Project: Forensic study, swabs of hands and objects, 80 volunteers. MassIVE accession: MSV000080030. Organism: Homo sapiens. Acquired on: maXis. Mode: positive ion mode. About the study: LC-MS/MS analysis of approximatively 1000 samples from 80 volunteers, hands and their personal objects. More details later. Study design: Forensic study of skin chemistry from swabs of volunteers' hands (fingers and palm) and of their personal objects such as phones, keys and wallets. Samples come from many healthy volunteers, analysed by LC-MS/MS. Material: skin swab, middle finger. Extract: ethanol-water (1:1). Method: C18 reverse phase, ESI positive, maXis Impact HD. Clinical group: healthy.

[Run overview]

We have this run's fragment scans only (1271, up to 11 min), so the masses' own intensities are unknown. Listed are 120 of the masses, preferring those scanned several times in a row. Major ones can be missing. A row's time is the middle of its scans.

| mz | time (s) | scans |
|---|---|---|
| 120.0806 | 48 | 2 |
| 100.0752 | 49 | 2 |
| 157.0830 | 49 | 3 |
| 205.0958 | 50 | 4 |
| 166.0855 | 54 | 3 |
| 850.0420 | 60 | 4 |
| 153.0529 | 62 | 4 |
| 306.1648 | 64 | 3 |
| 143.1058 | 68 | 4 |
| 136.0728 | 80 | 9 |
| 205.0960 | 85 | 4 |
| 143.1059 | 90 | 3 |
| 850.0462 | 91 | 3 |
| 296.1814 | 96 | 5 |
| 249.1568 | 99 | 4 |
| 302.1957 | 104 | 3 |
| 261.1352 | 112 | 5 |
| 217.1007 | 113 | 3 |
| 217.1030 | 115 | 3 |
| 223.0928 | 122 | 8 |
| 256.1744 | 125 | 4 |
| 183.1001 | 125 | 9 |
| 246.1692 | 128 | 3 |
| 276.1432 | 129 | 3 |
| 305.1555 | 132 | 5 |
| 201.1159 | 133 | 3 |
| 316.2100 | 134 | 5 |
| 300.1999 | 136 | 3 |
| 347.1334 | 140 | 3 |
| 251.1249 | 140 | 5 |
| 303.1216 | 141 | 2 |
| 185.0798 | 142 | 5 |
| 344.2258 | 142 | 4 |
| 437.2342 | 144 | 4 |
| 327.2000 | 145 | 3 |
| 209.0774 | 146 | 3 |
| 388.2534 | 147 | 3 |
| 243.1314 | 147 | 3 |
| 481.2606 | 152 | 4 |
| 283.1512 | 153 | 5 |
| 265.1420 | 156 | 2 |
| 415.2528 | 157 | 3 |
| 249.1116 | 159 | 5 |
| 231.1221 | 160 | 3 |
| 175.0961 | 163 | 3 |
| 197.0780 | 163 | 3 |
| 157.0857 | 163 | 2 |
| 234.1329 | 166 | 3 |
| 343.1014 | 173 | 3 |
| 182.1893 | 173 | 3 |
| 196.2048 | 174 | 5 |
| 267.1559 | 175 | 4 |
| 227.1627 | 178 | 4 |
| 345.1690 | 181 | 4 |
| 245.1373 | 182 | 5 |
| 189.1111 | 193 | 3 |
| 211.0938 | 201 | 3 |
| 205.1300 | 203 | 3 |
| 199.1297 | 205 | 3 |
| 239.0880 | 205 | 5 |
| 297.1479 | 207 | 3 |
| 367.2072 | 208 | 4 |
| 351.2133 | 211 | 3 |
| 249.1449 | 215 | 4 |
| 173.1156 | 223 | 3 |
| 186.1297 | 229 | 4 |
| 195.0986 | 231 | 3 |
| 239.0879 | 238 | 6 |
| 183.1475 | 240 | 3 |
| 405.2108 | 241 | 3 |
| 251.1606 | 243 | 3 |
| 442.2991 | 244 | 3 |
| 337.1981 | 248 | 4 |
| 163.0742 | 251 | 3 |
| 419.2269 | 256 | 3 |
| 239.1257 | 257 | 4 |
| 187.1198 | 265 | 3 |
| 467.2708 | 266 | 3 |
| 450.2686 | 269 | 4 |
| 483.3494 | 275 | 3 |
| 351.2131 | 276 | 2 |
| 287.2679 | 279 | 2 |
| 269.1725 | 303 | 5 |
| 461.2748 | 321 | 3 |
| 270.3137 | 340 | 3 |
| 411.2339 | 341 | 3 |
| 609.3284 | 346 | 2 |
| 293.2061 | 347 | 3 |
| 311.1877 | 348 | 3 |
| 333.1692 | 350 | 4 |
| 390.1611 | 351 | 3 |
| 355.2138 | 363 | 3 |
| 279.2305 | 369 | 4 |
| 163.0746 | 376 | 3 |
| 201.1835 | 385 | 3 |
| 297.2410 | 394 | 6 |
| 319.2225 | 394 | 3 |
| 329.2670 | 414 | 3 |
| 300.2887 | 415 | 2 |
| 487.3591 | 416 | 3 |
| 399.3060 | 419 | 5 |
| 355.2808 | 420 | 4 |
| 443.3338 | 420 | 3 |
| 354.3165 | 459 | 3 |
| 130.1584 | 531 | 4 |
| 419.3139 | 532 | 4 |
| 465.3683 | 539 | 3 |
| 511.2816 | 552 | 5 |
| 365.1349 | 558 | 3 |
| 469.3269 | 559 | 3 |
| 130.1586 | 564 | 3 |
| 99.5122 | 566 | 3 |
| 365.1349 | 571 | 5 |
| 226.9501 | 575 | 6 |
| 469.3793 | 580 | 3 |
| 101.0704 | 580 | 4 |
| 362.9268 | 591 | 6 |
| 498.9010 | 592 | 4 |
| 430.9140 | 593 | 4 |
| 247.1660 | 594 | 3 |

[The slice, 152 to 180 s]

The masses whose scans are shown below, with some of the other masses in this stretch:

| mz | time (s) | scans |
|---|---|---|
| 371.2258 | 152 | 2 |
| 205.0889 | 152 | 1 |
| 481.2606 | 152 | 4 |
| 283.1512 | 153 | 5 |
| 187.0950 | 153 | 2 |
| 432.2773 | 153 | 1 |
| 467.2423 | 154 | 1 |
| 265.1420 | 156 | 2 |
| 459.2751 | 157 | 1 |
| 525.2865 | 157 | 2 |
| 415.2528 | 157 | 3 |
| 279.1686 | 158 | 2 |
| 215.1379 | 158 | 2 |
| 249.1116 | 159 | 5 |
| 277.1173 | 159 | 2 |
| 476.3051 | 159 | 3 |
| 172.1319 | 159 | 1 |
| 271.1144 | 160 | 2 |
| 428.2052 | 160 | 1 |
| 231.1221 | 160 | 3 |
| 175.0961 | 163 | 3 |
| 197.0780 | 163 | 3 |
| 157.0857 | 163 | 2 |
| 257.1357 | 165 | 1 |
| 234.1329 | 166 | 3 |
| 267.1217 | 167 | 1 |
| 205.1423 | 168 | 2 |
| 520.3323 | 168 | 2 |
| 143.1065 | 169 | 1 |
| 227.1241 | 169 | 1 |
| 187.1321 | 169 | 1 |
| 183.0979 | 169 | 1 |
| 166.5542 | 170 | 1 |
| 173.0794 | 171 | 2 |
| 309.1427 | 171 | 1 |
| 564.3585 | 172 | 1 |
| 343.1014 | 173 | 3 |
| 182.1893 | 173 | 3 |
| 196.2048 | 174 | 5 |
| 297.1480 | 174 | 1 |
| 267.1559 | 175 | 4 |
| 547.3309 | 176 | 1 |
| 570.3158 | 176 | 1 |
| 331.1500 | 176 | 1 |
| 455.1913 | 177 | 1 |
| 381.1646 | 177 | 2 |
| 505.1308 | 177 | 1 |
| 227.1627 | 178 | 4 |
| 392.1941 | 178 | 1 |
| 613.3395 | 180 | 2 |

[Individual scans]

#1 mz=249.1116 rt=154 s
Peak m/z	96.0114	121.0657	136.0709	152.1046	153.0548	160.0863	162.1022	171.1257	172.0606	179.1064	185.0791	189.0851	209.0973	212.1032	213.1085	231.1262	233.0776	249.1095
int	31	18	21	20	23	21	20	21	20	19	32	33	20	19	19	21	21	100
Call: Ion formula probably C14H17O4+. Much of the strong signal is not assigned to this ion.

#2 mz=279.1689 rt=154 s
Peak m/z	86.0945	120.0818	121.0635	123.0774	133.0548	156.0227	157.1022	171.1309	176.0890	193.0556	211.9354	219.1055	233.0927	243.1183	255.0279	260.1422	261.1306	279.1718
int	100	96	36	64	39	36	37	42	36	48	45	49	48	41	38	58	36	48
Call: Ion formula probably C15H23N2O3+. Much of the strong signal is not assigned to this ion.

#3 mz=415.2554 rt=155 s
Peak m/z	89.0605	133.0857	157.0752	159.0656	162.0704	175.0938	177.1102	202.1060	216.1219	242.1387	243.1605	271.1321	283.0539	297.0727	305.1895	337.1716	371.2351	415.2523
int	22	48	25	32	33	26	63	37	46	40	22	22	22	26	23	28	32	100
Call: Ion formula probably C18H39O10+. A better scan would help confirm this. Much of the strong signal is not assigned to this ion.

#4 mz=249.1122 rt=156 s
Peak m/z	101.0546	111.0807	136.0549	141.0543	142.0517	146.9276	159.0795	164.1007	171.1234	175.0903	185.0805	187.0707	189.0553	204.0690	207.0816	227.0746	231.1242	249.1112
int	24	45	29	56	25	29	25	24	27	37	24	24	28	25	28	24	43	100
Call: Ion formula probably C14H17O4+. A better scan would help confirm this. Much of the strong signal is not assigned to this ion.

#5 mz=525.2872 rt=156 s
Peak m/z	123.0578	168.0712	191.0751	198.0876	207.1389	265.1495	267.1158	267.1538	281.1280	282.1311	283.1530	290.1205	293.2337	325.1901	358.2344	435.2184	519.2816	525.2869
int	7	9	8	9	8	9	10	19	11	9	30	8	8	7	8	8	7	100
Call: Ion formula probably C22H46NaO12+. Another ion of the same compound would help confirm this.

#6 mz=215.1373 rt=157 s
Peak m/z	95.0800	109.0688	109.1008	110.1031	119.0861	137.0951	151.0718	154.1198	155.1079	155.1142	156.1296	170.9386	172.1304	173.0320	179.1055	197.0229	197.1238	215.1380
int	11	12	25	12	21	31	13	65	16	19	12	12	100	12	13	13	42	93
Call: Ion formula C10H19N2O3+; adduct and structure open. A better scan would help confirm this. Much of the strong signal is not assigned to this ion.

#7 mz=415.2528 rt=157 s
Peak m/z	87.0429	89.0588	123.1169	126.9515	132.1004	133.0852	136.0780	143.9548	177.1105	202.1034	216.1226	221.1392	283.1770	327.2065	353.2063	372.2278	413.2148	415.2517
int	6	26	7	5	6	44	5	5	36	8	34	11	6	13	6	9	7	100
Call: Likely Nonaethylene glycol, OCCOCCOCCOCCOCCOCCOCCOCCOCCO (C18H38O10, [M+H]+). Estimated probability 0.80. Likely class: Organooxygen compounds.
Annotated peaks:
  m/z 87.0429 C4H7O2+
  m/z 89.0588 C4H9O2+ (*CCOCCO)
  m/z 123.1169 C9H15+
  m/z 133.0852 C6H13O3+ (*CCOCCOCCO)
  m/z 177.1105 C8H17O4+ (*CCOCCOCCOCCO)
  m/z 221.1392 C10H21O5+ (*CCOCCOCCOCCOCCO)
  m/z 415.2517 C18H39O10+ (precursor)
Ranked candidates for C18H38O10 [M+H]+:
  Nonaethylene glycol, OCCOCCOCCOCCOCCOCCOCCOCCOCCO: 0.80
  OCCOCCOCCOCC(COCCO)COCCOCCOCCO: 0.08
  COCOCOCCCOCOCCCOCOCCCOCCOCCO: 0.04
  something else: 0.08

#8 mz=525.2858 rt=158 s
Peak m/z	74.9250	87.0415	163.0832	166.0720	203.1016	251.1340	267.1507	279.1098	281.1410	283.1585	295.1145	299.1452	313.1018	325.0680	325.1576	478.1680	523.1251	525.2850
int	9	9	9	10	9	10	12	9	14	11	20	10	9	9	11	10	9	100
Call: Ion formula probably C22H46NaO12+. Another ion of the same compound would help confirm this.

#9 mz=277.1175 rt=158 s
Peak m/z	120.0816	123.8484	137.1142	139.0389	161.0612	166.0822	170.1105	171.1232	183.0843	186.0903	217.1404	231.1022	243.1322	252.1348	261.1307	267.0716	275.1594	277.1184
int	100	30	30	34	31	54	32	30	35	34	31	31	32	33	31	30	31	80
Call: Ion formula probably C14H17N2O4+. Much of the strong signal is not assigned to this ion.

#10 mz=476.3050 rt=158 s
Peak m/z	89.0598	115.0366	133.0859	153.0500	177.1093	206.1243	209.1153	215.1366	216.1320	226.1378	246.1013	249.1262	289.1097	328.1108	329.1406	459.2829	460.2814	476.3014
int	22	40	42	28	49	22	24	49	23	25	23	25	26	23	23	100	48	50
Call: Ion formula probably C20H46NO11+. A better scan would help confirm this. Much of the strong signal is not assigned to this ion.

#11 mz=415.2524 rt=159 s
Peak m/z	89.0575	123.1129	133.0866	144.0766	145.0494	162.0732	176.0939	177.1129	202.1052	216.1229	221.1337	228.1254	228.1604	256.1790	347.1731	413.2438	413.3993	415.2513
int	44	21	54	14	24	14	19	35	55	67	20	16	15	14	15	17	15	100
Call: Ion formula C18H39O10+; adduct and structure open. A better scan would help confirm this. Much of the strong signal is not assigned to this ion.

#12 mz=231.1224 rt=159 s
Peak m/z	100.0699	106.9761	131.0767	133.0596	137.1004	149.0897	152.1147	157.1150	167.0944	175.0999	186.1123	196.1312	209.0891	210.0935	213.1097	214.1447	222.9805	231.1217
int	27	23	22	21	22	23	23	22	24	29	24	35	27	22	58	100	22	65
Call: Ion formula probably C11H19O5+. A better scan would help confirm this. Much of the strong signal is not assigned to this ion.

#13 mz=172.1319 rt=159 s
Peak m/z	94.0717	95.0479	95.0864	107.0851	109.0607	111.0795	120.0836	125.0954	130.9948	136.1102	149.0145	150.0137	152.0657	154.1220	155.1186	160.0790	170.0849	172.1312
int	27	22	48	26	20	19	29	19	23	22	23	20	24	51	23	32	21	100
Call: Ion formula C9H18NO2+; adduct and structure open. Possibly formed in the source. Much of the strong signal is not assigned to this ion.

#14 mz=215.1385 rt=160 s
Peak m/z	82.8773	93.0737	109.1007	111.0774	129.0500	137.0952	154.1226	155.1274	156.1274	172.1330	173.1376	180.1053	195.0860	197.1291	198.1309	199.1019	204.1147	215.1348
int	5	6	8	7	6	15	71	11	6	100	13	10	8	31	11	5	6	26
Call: C10H19N2O3+; most likely C10H18N2O3 as [M+H]+. No structure assigned. Estimated probability 0.95.
Annotated peaks:
  m/z 109.1007 C8H13+
  m/z 137.0952 C9H13O+
  m/z 154.1226 C9H16NO+
  m/z 172.1330 C9H18NO2+
  m/z 197.1291 C10H17N2O2+
Ranked candidates for C10H18N2O3 [M+H]+:
  Dethiobiotin, CC1NC(=O)NC1CCCCCC(=O)O: 0.37
  2-[1-[(carbamoylamino)methyl]cyclohexyl]acetic acid, NC(=O)NCC1(CC(=O)O)CCCCC1: 0.16
  something else: 0.47

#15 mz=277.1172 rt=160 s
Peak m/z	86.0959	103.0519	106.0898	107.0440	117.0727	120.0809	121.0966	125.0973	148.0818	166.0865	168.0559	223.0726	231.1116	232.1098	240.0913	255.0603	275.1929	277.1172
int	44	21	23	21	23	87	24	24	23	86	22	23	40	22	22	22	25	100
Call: C14H17N2O4+; most likely C14H16N2O4 as [M+H]+. No structure assigned.

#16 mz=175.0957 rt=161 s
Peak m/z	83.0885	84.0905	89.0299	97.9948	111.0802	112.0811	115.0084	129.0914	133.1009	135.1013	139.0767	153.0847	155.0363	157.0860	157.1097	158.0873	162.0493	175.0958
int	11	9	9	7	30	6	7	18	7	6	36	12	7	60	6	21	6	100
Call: Ion formula C8H15O4+; adduct and structure open. A better scan would help confirm this.

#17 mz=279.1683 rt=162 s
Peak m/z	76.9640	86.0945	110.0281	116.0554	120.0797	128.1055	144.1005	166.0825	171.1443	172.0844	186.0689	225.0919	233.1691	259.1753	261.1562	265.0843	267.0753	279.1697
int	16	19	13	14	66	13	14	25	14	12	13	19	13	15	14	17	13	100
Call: Ion formula probably C15H23N2O3+. A better scan would help confirm this. Much of the strong signal is not assigned to this ion.

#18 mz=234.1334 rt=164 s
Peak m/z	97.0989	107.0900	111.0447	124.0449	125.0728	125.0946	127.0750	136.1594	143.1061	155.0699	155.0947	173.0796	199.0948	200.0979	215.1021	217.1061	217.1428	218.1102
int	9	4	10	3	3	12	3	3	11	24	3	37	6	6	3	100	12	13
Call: Ion formula C10H20NO5+; adduct and structure open. Estimated probability 1.00.
Annotated peaks:
  m/z 111.0447 C6H7O2+
  m/z 125.0946 C8H13O+
  m/z 143.1061 C8H15O2+
  m/z 155.0699 C8H11O3+
  m/z 173.0796 C8H13O4+
  m/z 199.0948 C10H15O4+
  m/z 217.1061 C10H17O5+

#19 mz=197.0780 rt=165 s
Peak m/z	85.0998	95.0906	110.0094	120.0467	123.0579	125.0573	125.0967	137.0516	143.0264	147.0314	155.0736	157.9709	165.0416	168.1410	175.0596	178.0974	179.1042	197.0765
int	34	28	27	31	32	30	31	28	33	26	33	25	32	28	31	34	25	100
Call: Ion formula C8H14NaO4+; adduct and structure open. Another ion of the same compound would help confirm this. Much of the strong signal is not assigned to this ion.

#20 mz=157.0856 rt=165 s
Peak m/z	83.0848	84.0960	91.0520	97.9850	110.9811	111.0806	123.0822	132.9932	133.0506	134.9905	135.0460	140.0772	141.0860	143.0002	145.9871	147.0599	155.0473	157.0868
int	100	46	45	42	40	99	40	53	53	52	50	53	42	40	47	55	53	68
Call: Ion formula C8H13O3+; adduct and structure open. Much of the strong signal is not assigned to this ion.

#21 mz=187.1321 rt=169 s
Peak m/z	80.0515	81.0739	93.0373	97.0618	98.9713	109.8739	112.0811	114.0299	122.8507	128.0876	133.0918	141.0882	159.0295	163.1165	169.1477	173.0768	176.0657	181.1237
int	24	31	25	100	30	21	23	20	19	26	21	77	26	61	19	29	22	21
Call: Ion formula probably C10H19O3+. Much of the strong signal is not assigned to this ion.

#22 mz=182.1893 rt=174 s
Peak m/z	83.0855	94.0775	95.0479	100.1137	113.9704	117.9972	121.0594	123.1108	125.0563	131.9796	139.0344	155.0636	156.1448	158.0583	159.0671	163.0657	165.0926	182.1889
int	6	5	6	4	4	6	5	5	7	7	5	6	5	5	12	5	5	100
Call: Ion formula probably C12H24N+.

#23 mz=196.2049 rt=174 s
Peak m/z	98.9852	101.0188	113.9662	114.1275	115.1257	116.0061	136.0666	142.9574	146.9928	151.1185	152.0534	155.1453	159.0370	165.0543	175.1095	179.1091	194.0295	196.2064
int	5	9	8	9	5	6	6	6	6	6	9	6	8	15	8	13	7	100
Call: Ion formula probably C13H26N+. A better scan would help confirm this.

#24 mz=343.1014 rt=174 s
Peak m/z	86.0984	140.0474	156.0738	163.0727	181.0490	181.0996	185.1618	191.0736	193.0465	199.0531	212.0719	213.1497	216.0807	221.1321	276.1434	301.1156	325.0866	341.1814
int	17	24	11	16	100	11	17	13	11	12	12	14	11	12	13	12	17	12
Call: Ion formula probably C15H19O9+. A better scan would help confirm this. Much of the strong signal is not assigned to this ion.

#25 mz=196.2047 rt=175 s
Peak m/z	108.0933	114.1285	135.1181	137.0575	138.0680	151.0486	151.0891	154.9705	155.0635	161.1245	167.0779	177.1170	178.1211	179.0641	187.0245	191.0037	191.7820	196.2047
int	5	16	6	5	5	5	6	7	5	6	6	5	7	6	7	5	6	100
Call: Ion formula probably C13H26N+. A better scan would help confirm this.

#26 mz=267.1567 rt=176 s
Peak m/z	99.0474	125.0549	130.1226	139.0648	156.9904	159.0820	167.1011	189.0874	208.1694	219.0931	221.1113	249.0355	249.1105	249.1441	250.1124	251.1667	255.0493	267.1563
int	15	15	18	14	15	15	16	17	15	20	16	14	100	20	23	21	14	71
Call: Ion formula probably C13H24NaO4+. Another ion of the same compound would help confirm this. Much of the strong signal is not assigned to this ion.

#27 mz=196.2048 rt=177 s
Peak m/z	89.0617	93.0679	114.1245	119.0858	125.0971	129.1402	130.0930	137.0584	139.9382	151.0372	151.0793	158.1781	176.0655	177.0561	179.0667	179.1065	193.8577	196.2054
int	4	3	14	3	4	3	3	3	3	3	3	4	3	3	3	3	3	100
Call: Ion formula probably C13H26N+. A better scan would help confirm this.

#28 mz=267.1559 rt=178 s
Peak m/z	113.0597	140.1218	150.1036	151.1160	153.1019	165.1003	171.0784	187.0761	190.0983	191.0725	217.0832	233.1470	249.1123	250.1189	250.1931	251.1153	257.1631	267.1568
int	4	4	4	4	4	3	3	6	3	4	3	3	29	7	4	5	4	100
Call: Ion formula probably C13H24NaO4+. Another ion of the same compound would help confirm this.

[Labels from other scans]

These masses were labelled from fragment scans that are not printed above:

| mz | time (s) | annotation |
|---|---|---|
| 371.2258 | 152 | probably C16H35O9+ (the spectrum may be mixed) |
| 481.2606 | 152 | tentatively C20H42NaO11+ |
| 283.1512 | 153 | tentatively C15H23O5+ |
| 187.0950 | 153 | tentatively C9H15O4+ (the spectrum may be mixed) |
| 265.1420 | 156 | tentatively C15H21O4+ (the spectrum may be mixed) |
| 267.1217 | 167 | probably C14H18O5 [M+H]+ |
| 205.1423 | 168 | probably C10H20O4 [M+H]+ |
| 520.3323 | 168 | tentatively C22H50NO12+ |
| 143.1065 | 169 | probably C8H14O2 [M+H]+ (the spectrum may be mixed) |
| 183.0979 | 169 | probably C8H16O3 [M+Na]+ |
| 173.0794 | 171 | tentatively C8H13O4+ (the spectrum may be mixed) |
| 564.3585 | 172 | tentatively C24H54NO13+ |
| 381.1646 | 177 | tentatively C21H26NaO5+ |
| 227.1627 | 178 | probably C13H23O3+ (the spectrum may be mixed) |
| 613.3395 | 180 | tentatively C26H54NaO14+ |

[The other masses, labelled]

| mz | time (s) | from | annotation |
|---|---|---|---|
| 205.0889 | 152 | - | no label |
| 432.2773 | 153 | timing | probably [M+NH4]+ of the molecule that gives 415.2528 (likely Nonaethylene glycol), usually a lab contaminant |
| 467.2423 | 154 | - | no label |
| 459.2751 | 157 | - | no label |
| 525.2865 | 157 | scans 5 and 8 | tentatively C22H46NaO12+ |
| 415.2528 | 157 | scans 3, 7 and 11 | likely Nonaethylene glycol, C18H38O10 [M+H]+, usually a lab contaminant |
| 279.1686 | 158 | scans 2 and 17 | tentatively C15H23N2O3+ (the spectrum may be mixed) |
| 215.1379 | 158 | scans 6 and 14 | probably C10H18N2O3 [M+H]+ |
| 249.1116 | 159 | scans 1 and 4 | tentatively C14H17O4+ (the spectrum may be mixed) |
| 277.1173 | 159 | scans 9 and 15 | probably C14H16N2O4 [M+H]+ |
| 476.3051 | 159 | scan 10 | tentatively C20H46NO11+ (the spectrum may be mixed) |
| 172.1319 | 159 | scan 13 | probably C9H18NO2+ (the spectrum may be mixed) |
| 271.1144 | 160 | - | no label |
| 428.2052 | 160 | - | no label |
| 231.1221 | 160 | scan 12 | tentatively C11H19O5+ (the spectrum may be mixed) |
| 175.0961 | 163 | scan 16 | probably C8H15O4+ |
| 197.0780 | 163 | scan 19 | probably C8H14NaO4+ (the spectrum may be mixed) |
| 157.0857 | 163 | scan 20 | probably C8H13O3+ (the spectrum may be mixed) |
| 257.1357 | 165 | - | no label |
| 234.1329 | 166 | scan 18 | C10H20NO5+ |
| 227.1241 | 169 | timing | probably [M+Na]+ of the molecule that gives 205.1423 (C10H20O4) |
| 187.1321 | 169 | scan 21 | tentatively C10H19O3+ (the spectrum may be mixed) |
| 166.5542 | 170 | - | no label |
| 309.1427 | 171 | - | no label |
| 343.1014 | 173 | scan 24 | tentatively C15H19O9+ (the spectrum may be mixed) |
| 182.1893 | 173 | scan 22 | tentatively C12H24N+ |
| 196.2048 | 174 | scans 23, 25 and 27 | tentatively C13H26N+ |
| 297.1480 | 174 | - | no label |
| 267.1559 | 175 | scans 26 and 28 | tentatively C13H24NaO4+ (the spectrum may be mixed) |
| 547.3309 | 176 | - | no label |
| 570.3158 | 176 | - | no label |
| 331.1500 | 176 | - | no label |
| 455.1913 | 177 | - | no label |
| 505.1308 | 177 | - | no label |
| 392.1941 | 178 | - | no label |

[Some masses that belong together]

- At 157 s, 2 masses probably come from one molecule, likely Nonaethylene glycol (C18H38O10), usually a lab contaminant: 415.2528 [M+H]+ and 432.2773 [M+NH4]+.
- At 168 s, 2 masses probably come from one molecule, C10H20O4: 205.1423 [M+H]+ and 227.1241 [M+Na]+.